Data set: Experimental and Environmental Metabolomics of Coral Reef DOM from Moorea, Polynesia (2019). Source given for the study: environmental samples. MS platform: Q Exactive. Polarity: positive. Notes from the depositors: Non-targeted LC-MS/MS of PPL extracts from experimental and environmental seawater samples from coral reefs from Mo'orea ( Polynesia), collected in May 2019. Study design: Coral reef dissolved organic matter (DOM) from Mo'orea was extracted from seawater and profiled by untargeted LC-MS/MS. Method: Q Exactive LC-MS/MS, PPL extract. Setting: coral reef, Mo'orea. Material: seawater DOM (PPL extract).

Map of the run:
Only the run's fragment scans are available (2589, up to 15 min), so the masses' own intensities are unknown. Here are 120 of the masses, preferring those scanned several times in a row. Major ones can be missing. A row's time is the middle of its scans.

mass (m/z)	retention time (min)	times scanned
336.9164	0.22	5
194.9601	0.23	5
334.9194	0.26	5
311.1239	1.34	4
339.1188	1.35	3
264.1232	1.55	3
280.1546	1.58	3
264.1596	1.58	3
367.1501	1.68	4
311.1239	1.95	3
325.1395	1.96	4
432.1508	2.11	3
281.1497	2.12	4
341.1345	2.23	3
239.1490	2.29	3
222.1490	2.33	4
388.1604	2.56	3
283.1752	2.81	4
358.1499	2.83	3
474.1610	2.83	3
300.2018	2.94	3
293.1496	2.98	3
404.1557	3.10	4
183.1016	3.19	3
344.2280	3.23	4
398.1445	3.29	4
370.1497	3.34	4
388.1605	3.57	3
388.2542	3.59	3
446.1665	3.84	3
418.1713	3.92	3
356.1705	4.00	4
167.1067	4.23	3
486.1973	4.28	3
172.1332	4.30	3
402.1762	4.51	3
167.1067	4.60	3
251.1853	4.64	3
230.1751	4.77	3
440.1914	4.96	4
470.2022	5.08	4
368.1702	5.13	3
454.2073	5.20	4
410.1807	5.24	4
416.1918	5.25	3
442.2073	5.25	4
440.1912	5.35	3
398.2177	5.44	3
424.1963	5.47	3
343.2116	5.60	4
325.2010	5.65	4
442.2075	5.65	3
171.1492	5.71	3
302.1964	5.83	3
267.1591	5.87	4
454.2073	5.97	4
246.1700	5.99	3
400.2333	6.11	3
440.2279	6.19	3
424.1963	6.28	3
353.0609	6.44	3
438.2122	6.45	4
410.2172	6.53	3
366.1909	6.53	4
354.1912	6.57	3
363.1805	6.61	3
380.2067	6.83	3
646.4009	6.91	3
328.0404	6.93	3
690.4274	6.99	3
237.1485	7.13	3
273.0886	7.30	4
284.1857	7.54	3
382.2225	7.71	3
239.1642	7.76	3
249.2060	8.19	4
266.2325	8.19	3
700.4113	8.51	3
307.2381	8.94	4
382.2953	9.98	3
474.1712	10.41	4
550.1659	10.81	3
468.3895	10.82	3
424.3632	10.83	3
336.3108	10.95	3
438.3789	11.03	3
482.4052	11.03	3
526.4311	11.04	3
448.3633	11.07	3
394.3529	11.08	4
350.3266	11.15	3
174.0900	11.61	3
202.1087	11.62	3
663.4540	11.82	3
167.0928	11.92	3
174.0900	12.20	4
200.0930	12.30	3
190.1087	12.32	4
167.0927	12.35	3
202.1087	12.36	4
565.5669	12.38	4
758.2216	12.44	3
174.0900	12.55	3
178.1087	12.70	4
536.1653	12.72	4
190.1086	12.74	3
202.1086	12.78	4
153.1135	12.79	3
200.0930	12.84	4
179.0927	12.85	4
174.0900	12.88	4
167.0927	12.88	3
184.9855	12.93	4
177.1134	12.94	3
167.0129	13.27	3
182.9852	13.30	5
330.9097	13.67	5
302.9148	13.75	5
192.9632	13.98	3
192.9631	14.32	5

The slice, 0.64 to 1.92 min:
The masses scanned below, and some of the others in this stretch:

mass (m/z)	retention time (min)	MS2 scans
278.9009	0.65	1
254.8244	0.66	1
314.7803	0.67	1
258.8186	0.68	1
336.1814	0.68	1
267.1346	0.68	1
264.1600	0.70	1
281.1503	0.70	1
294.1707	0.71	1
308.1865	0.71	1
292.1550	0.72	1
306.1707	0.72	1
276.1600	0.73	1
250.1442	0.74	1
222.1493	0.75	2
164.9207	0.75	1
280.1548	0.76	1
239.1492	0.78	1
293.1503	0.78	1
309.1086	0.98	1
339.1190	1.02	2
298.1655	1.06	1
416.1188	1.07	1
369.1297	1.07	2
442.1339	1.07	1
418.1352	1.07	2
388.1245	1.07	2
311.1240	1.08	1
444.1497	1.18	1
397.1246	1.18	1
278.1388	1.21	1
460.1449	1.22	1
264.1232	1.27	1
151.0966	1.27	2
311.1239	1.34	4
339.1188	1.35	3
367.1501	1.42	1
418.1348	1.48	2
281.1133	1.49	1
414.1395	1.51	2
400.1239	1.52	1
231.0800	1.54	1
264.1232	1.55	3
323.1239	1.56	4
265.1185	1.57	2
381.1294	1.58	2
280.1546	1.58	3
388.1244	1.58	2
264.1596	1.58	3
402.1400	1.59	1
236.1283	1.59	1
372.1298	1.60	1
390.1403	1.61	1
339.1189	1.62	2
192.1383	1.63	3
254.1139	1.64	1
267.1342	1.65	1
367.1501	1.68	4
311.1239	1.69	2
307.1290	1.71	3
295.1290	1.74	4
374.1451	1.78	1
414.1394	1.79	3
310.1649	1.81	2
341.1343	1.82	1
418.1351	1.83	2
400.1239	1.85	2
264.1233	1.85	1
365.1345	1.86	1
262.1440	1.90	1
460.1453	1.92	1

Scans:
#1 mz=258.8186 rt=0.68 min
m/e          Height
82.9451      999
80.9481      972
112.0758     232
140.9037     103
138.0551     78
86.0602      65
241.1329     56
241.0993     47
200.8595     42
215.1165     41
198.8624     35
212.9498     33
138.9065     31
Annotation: Reads as inorganic or metal-containing ion.

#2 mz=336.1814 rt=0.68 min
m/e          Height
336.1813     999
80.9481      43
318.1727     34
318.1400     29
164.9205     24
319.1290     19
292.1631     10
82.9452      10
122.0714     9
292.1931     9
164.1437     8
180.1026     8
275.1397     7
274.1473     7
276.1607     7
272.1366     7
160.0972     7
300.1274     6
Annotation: Tentative composition C18H26NO5+. This scan alone may not settle the call.

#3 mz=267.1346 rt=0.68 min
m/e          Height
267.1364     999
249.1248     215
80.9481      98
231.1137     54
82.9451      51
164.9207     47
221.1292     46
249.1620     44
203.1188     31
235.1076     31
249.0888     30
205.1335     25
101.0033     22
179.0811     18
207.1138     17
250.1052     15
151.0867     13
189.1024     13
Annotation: Losses from the precursor: H2O to 249.1248, 2 H2O to 231.1137, CH2O2 to 221.1292, CH2O2 + H2O to 203.1188. Fragments with one fitting formula: 151.0867 C8H11N2O+.

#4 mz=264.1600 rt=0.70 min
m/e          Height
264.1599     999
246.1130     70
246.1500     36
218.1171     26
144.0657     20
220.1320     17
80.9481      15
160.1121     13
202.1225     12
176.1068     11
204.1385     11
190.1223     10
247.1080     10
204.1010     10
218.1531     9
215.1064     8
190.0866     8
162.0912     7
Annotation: The ion is C15H22NO3+.

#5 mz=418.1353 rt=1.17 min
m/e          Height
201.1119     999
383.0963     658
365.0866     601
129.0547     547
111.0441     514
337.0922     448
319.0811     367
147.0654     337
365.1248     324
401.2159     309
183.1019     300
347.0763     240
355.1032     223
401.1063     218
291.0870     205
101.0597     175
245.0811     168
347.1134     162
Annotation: Likely formula C17H20O11 ([M+NH4]+, ion C17H24NO11+).
Annotated peaks: 383.0963 C17H19O10+; 365.0866 C17H17O9+; 355.1032 C16H19O9+; 347.0763 C17H15O8+; 337.0922 C16H17O8+; 319.0811 C16H15O7+; 291.0870 C15H15O6+; 245.0811 C14H13O4+; 201.1119 C10H17O4+; 183.1019 C10H15O3+; 147.0654 C6H11O4+; 129.0547 C6H9O3+; 111.0441 C6H7O2+; 101.0597 C5H9O2+

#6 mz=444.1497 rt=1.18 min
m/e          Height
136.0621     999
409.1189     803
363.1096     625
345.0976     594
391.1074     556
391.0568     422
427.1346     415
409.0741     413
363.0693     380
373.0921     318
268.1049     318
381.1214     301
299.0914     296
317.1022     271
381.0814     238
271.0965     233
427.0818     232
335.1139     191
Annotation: The ion is C19H26NO11+. This scan alone may not settle the call.

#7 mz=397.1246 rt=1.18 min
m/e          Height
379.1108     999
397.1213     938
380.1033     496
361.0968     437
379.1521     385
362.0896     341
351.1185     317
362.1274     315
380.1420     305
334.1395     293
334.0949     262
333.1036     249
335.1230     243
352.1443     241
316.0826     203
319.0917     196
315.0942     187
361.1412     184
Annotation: Losses from the precursor: CH2O2 to 351.1185.

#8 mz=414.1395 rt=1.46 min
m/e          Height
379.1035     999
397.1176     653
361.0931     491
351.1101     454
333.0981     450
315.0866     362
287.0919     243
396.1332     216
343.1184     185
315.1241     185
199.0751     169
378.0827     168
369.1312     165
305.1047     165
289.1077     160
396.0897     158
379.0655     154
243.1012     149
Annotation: Likely formula C18H20O10 ([M+NH4]+, ion C18H24NO10+).
Annotated peaks: 379.1035 C18H19O9+; 361.0931 C18H17O8+; 333.0981 C17H17O7+; 315.0866 C17H15O6+; 289.1077 C16H17O5+; 287.0919 C16H15O5+; 243.1012 C15H15O3+; 199.0751 C13H11O2+

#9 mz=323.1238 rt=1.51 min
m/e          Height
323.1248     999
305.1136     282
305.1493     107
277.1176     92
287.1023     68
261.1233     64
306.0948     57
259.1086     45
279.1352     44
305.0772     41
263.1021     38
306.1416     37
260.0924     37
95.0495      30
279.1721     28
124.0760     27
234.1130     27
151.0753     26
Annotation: The ion is C15H19N2O6+.
Annotated peaks: 323.1248 C15H19N2O6+ (precursor); 305.1136 C15H17N2O5+; 287.1023 C15H15N2O4+; 277.1176 C14H17N2O4+; 263.1021 C13H15N2O4+; 261.1233 C14H17N2O3+; 260.0924 C14H14NO4+; 259.1086 C14H15N2O3+; 234.1130 C13H16NO3+; 151.0753 C9H11O2+; 124.0760 C7H10NO+; 95.0495 C6H7O+

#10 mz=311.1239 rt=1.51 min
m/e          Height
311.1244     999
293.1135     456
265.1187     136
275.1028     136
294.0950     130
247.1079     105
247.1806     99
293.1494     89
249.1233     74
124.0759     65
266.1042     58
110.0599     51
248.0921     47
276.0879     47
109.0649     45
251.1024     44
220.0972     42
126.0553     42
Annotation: Likely formula C14H18N2O6 ([M+H]+, ion C14H19N2O6+).
Annotated peaks: 311.1244 C14H19N2O6+ (precursor); 293.1135 C14H17N2O5+; 275.1028 C14H15N2O4+; 265.1187 C13H17N2O4+; 251.1024 C12H15N2O4+; 249.1233 C13H17N2O3+; 248.0921 C13H14NO4+; 247.1079 C13H15N2O3+; 220.0972 C12H14NO3+; 126.0553 C6H8NO2+; 124.0759 C7H10NO+; 110.0599 C6H8NO+; 109.0649 C7H9O+

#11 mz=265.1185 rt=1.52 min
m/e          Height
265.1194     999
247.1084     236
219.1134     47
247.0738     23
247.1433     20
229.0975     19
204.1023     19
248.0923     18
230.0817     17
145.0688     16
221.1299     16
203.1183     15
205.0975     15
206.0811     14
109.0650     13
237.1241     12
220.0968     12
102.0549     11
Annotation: The ion is C13H17N2O4+.
Annotated peaks: 265.1194 C13H17N2O4+ (precursor); 248.0923 C13H14NO4+; 247.1084 C13H15N2O3+; 237.1241 C12H17N2O3+; 230.0817 C13H12NO3+; 229.0975 C13H13N2O2+; 220.0968 C12H14NO3+; 219.1134 C12H15N2O2+; 206.0811 C11H12NO3+; 205.0975 C11H13N2O2+; 204.1023 C12H14NO2+; 203.1183 C12H15N2O+; 109.0650 C7H9O+; 102.0549 C4H8NO2+

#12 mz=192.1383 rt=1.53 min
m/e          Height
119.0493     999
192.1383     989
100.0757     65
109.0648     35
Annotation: The ion is C12H18NO+. Class: Benzene and substituted derivatives.
Annotated peaks: 192.1383 C12H18NO+ (precursor); 119.0493 C8H7O+; 100.0757 C5H10NO+

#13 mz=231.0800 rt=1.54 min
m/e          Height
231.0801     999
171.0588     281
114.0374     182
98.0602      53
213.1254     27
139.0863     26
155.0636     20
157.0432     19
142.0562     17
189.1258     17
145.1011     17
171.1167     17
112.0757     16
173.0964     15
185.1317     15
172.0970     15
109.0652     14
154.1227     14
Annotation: Level 4: C9H14N2O3S | [M+H]+.
Annotated peaks: 231.0801 C9H15N2O3S+ (precursor); 172.0970 C8H14NO3+; 171.0588 C7H11N2OS+; 157.0432 C6H9N2OS+; 155.0636 C7H11N2S+; 139.0863 C7H11N2O+; 114.0374 C5H8NS+; 112.0757 C6H10NO+; 109.0652 C7H9O+; 98.0602 C5H8NO+

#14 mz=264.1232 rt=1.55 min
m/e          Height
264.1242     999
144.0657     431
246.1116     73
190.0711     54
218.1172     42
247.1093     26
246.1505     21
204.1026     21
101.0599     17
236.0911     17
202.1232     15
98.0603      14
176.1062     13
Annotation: Likely formula C14H17NO4 ([M+H]+, ion C14H18NO4+).
Annotated peaks: 264.1242 C14H18NO4+ (precursor); 246.1116 C14H16NO3+; 218.1172 C13H16NO2+; 204.1026 C12H14NO2+; 144.0657 C6H10NO3+
Chance of each structure for C14H17NO4 [M+H]+: 2-morpholin-4-yl-4-oxo-4-phenylbutanoic acid, O=C(CC(C(=O)O)N1CCOCC1)c1ccccc1: 0.31; something else: 0.69

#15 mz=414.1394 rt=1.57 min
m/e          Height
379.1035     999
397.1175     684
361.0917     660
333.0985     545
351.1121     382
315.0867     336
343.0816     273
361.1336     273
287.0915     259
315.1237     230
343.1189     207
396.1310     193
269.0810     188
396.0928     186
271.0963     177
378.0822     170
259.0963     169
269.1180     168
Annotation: Likely formula C18H20O10 ([M+NH4]+, ion C18H24NO10+).
Annotated peaks: 379.1035 C18H19O9+; 361.0917 C18H17O8+; 343.0816 C18H15O7+; 315.0867 C17H15O6+; 287.0915 C16H15O5+; 271.0963 C16H15O4+; 269.1180 C17H17O3+; 269.0810 C16H13O4+; 259.0963 C15H15O4+

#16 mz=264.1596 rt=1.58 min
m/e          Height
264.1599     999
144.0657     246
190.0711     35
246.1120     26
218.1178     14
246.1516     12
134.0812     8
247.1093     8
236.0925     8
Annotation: The ion is C15H22NO3+.
Annotated peaks: 264.1599 C15H22NO3+ (precursor); 218.1178 C13H16NO2+; 144.0657 C6H10NO3+

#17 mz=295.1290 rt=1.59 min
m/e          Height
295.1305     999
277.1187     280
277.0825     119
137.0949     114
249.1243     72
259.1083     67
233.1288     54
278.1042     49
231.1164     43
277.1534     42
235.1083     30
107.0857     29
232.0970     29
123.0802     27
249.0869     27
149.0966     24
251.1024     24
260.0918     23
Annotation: The ion is C14H19N2O5+.
Annotated peaks: 295.1305 C14H19N2O5+ (precursor); 277.1187 C14H17N2O4+; 260.0918 C14H14NO4+; 259.1083 C14H15N2O3+; 251.1024 C12H15N2O4+; 249.1243 C13H17N2O3+; 249.0869 C12H13N2O4+; 235.1083 C12H15N2O3+; 233.1288 C13H17N2O2+; 232.0970 C13H14NO3+; 149.0966 C10H13O+; 123.0802 C8H11O+; 107.0857 C8H11+

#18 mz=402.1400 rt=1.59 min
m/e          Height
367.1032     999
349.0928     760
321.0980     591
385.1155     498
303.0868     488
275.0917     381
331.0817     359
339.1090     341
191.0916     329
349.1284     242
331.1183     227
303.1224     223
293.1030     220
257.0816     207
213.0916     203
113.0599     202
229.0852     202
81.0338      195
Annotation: Likely formula C17H20O10 ([M+NH4]+, ion C17H24NO10+).
Annotated peaks: 367.1032 C17H19O9+; 349.0928 C17H17O8+; 331.0817 C17H15O7+; 321.0980 C16H17O7+; 303.0868 C16H15O6+; 293.1030 C15H17O6+; 275.0917 C15H15O5+; 257.0816 C15H13O4+; 229.0852 C14H13O3+; 213.0916 C14H13O2+; 191.0916 C8H15O5+; 113.0599 C6H9O2+; 81.0338 C5H5O+

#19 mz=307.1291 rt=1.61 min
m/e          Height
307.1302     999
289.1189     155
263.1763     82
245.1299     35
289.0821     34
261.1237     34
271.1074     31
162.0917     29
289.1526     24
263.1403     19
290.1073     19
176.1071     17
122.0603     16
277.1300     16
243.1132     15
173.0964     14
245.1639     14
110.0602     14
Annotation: The ion is C15H19N2O5+.
Annotated peaks: 307.1302 C15H19N2O5+ (precursor); 289.1189 C15H17N2O4+; 271.1074 C15H15N2O3+; 261.1237 C14H17N2O3+; 243.1132 C14H15N2O2+; 176.1071 C11H14NO+; 173.0964 C12H13O+; 162.0917 C10H12NO+; 122.0603 C7H8NO+; 110.0602 C6H8NO+

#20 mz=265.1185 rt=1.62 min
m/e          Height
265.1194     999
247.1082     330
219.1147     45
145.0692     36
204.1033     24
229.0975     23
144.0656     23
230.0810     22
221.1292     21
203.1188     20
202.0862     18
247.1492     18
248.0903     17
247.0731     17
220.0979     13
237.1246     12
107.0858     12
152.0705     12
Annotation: The ion is C13H17N2O4+.
Annotated peaks: 265.1194 C13H17N2O4+ (precursor); 247.1082 C13H15N2O3+; 230.0810 C13H12NO3+; 229.0975 C13H13N2O2+; 221.1292 C12H17N2O2+; 203.1188 C12H15N2O+; 202.0862 C12H12NO2+; 144.0656 C6H10NO3+

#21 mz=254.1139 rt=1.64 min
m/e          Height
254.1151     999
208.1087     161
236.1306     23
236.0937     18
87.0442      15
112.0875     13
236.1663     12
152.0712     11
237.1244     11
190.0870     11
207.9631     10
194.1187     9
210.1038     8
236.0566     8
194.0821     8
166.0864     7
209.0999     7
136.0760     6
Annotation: Tentative composition C11H16N3O4+.
Annotated peaks: 254.1151 C11H16N3O4+ (precursor); 208.1087 C10H14N3O2+; 194.0821 C10H12NO3+; 166.0864 C9H12NO2+; 152.0712 C8H10NO2+; 136.0760 C8H10NO+; 112.0875 C5H10N3+; 87.0442 C4H7O2+

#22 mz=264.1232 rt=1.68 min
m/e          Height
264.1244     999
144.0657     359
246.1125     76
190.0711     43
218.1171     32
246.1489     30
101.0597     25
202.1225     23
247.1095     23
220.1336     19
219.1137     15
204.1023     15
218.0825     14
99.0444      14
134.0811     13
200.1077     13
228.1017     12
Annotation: Likely formula C14H17NO4 ([M+H]+, ion C14H18NO4+).
Annotated peaks: 264.1244 C14H18NO4+ (precursor); 246.1125 C14H16NO3+; 220.1336 C13H18NO2+; 218.1171 C13H16NO2+; 204.1023 C12H14NO2+; 202.1225 C13H16NO+; 144.0657 C6H10NO3+; 101.0597 C5H9O2+
Chance of each structure for C14H17NO4 [M+H]+: 2-morpholin-4-yl-4-oxo-4-phenylbutanoic acid, O=C(CC(C(=O)O)N1CCOCC1)c1ccccc1: 0.31; something else: 0.69

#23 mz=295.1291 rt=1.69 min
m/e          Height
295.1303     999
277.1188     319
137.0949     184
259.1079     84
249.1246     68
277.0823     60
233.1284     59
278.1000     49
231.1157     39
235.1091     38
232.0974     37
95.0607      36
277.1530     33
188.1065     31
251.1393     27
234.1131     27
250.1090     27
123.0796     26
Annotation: The ion is C14H19N2O5+.
Annotated peaks: 295.1303 C14H19N2O5+ (precursor); 277.1188 C14H17N2O4+; 259.1079 C14H15N2O3+; 251.1393 C13H19N2O3+; 234.1131 C13H16NO3+; 233.1284 C13H17N2O2+; 232.0974 C13H14NO3+; 188.1065 C12H14NO+; 123.0796 C8H11O+; 95.0607 C5H7N2+

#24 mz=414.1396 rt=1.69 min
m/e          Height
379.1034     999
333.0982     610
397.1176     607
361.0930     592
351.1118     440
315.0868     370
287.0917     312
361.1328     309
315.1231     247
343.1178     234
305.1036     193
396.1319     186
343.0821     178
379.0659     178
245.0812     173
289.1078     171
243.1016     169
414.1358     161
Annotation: Likely formula C18H20O10 ([M+NH4]+, ion C18H24NO10+).
Annotated peaks: 414.1358 C18H24NO10+ (precursor); 379.1034 C18H19O9+; 361.0930 C18H17O8+; 343.0821 C18H15O7+; 315.0868 C17H15O6+; 289.1078 C16H17O5+; 287.0917 C16H15O5+; 245.0812 C14H13O4+; 243.1016 C15H15O3+

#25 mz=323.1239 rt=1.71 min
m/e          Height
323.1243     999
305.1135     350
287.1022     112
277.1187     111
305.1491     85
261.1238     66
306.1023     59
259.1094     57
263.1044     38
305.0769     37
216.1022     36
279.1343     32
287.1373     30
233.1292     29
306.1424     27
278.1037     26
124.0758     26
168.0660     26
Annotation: The ion is C15H19N2O6+.
Annotated peaks: 323.1243 C15H19N2O6+ (precursor); 305.1135 C15H17N2O5+; 287.1022 C15H15N2O4+; 279.1343 C14H19N2O4+; 277.1187 C14H17N2O4+; 261.1238 C14H17N2O3+; 233.1292 C13H17N2O2+; 216.1022 C13H14NO2+; 168.0660 C8H10NO3+; 124.0758 C7H10NO+

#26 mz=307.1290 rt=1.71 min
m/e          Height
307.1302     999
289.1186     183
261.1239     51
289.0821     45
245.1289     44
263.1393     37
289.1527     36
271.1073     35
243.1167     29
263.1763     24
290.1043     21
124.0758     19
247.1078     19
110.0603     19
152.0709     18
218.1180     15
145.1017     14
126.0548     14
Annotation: The ion is C15H19N2O5+.
Annotated peaks: 307.1302 C15H19N2O5+ (precursor); 289.1186 C15H17N2O4+; 271.1073 C15H15N2O3+; 263.1393 C14H19N2O3+; 261.1239 C14H17N2O3+; 247.1078 C13H15N2O3+; 245.1289 C14H17N2O2+; 218.1180 C13H16NO2+; 152.0709 C8H10NO2+; 145.1017 C11H13+; 126.0548 C6H8NO2+; 124.0758 C7H10NO+; 110.0603 C6H8NO+

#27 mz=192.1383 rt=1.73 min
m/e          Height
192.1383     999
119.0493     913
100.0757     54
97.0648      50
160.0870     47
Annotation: The ion is C12H18NO+. Class: Benzene and substituted derivatives.
Annotated peaks: 192.1383 C12H18NO+ (precursor); 119.0493 C8H7O+; 100.0757 C5H10NO+; 97.0648 C6H9O+

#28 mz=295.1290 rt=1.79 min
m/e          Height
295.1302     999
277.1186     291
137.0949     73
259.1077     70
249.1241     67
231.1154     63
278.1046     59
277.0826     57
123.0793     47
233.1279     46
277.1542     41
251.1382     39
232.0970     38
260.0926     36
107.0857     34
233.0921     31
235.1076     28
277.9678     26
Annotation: The ion is C14H19N2O5+.
Annotated peaks: 295.1302 C14H19N2O5+ (precursor); 277.1186 C14H17N2O4+; 260.0926 C14H14NO4+; 259.1077 C14H15N2O3+; 251.1382 C13H19N2O3+; 249.1241 C13H17N2O3+; 235.1076 C12H15N2O3+; 233.1279 C13H17N2O2+; 233.0921 C12H13N2O3+; 232.0970 C13H14NO3+; 107.0857 C8H11+

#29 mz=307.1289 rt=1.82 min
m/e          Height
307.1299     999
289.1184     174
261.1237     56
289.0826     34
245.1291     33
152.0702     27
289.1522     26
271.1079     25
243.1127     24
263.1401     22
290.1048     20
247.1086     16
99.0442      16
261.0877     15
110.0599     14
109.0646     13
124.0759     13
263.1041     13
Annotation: The ion is C15H19N2O5+. Possibly formed in the source.
Annotated peaks: 307.1299 C15H19N2O5+ (precursor); 289.1184 C15H17N2O4+; 271.1079 C15H15N2O3+; 263.1401 C14H19N2O3+; 261.1237 C14H17N2O3+; 261.0877 C13H13N2O4+; 247.1086 C13H15N2O3+; 245.1291 C14H17N2O2+; 243.1127 C14H15N2O2+; 152.0702 C8H10NO2+; 124.0759 C7H10NO+; 110.0599 C6H8NO+; 109.0646 C7H9O+; 99.0442 C5H7O2+

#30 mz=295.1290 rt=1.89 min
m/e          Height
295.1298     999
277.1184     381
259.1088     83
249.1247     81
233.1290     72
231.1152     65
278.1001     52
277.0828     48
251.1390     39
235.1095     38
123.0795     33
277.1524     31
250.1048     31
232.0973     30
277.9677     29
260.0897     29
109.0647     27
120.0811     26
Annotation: The ion is C14H19N2O5+.
Annotated peaks: 295.1298 C14H19N2O5+ (precursor); 277.1184 C14H17N2O4+; 259.1088 C14H15N2O3+; 251.1390 C13H19N2O3+; 233.1290 C13H17N2O2+; 232.0973 C13H14NO3+; 123.0795 C8H11O+; 120.0811 C8H10N+; 109.0647 C7H9O+

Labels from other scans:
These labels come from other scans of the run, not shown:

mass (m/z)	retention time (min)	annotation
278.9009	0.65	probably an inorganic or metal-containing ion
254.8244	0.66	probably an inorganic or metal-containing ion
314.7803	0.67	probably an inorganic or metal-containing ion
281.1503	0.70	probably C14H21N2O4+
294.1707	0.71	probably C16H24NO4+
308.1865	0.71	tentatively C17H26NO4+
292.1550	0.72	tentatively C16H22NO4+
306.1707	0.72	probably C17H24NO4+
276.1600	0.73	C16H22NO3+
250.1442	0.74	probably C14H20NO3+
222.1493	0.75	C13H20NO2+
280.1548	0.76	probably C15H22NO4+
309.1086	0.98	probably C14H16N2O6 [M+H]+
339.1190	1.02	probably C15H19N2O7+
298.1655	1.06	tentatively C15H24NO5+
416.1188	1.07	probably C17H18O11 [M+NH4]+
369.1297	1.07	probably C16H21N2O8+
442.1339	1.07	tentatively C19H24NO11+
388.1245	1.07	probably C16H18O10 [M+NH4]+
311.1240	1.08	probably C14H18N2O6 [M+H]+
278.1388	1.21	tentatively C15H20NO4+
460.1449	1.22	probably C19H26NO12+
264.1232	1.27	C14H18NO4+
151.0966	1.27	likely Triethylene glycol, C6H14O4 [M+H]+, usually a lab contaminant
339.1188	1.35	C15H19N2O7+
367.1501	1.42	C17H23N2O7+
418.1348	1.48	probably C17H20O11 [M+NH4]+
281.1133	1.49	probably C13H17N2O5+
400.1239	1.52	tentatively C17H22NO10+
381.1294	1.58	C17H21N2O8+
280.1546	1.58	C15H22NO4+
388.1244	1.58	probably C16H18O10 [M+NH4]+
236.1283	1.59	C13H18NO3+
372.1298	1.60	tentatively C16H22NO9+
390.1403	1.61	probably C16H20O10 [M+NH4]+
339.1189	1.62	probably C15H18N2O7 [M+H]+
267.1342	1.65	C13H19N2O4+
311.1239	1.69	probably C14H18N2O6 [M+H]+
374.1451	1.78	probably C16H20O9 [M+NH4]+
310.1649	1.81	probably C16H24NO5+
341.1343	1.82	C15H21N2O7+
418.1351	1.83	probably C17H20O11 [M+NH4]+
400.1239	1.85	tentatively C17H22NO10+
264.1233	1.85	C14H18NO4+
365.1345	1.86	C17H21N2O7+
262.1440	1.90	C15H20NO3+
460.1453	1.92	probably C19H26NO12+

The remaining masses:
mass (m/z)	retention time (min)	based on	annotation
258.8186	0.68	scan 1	probably an inorganic or metal-containing ion
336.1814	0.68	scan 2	tentatively C18H26NO5+
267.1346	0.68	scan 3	unknown
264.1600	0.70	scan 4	probably C15H22NO3+
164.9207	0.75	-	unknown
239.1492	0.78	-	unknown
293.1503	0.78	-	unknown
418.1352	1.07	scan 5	probably C17H20O11 [M+NH4]+
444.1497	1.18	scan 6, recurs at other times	probably C19H26NO11+ (perhaps background, or a peak's tail)
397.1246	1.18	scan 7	unknown
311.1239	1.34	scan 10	probably C14H18N2O6 [M+H]+
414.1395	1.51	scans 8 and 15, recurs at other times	probably C18H20O10 [M+NH4]+ (perhaps background, or a peak's tail)
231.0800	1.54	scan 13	probably C9H14N2O3S [M+H]+
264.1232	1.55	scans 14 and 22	probably C14H17NO4 [M+H]+
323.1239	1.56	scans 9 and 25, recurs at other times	C15H19N2O6+ (perhaps background, or a peak's tail)
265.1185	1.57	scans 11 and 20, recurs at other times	C13H17N2O4+ (perhaps background, or a peak's tail)
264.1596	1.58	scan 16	C15H22NO3+
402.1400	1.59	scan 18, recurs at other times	probably C17H20O10 [M+NH4]+ (perhaps background, or a peak's tail)
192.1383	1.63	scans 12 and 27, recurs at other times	C12H18NO+ (perhaps background, or a peak's tail)
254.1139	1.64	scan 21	tentatively C11H16N3O4+
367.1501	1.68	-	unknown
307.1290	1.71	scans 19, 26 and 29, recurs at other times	C15H19N2O5+ (perhaps background, or a peak's tail)
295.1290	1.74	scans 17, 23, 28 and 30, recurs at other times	C14H19N2O5+ (perhaps background, or a peak's tail)
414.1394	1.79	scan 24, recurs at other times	probably C18H20O10 [M+NH4]+ (perhaps background, or a peak's tail)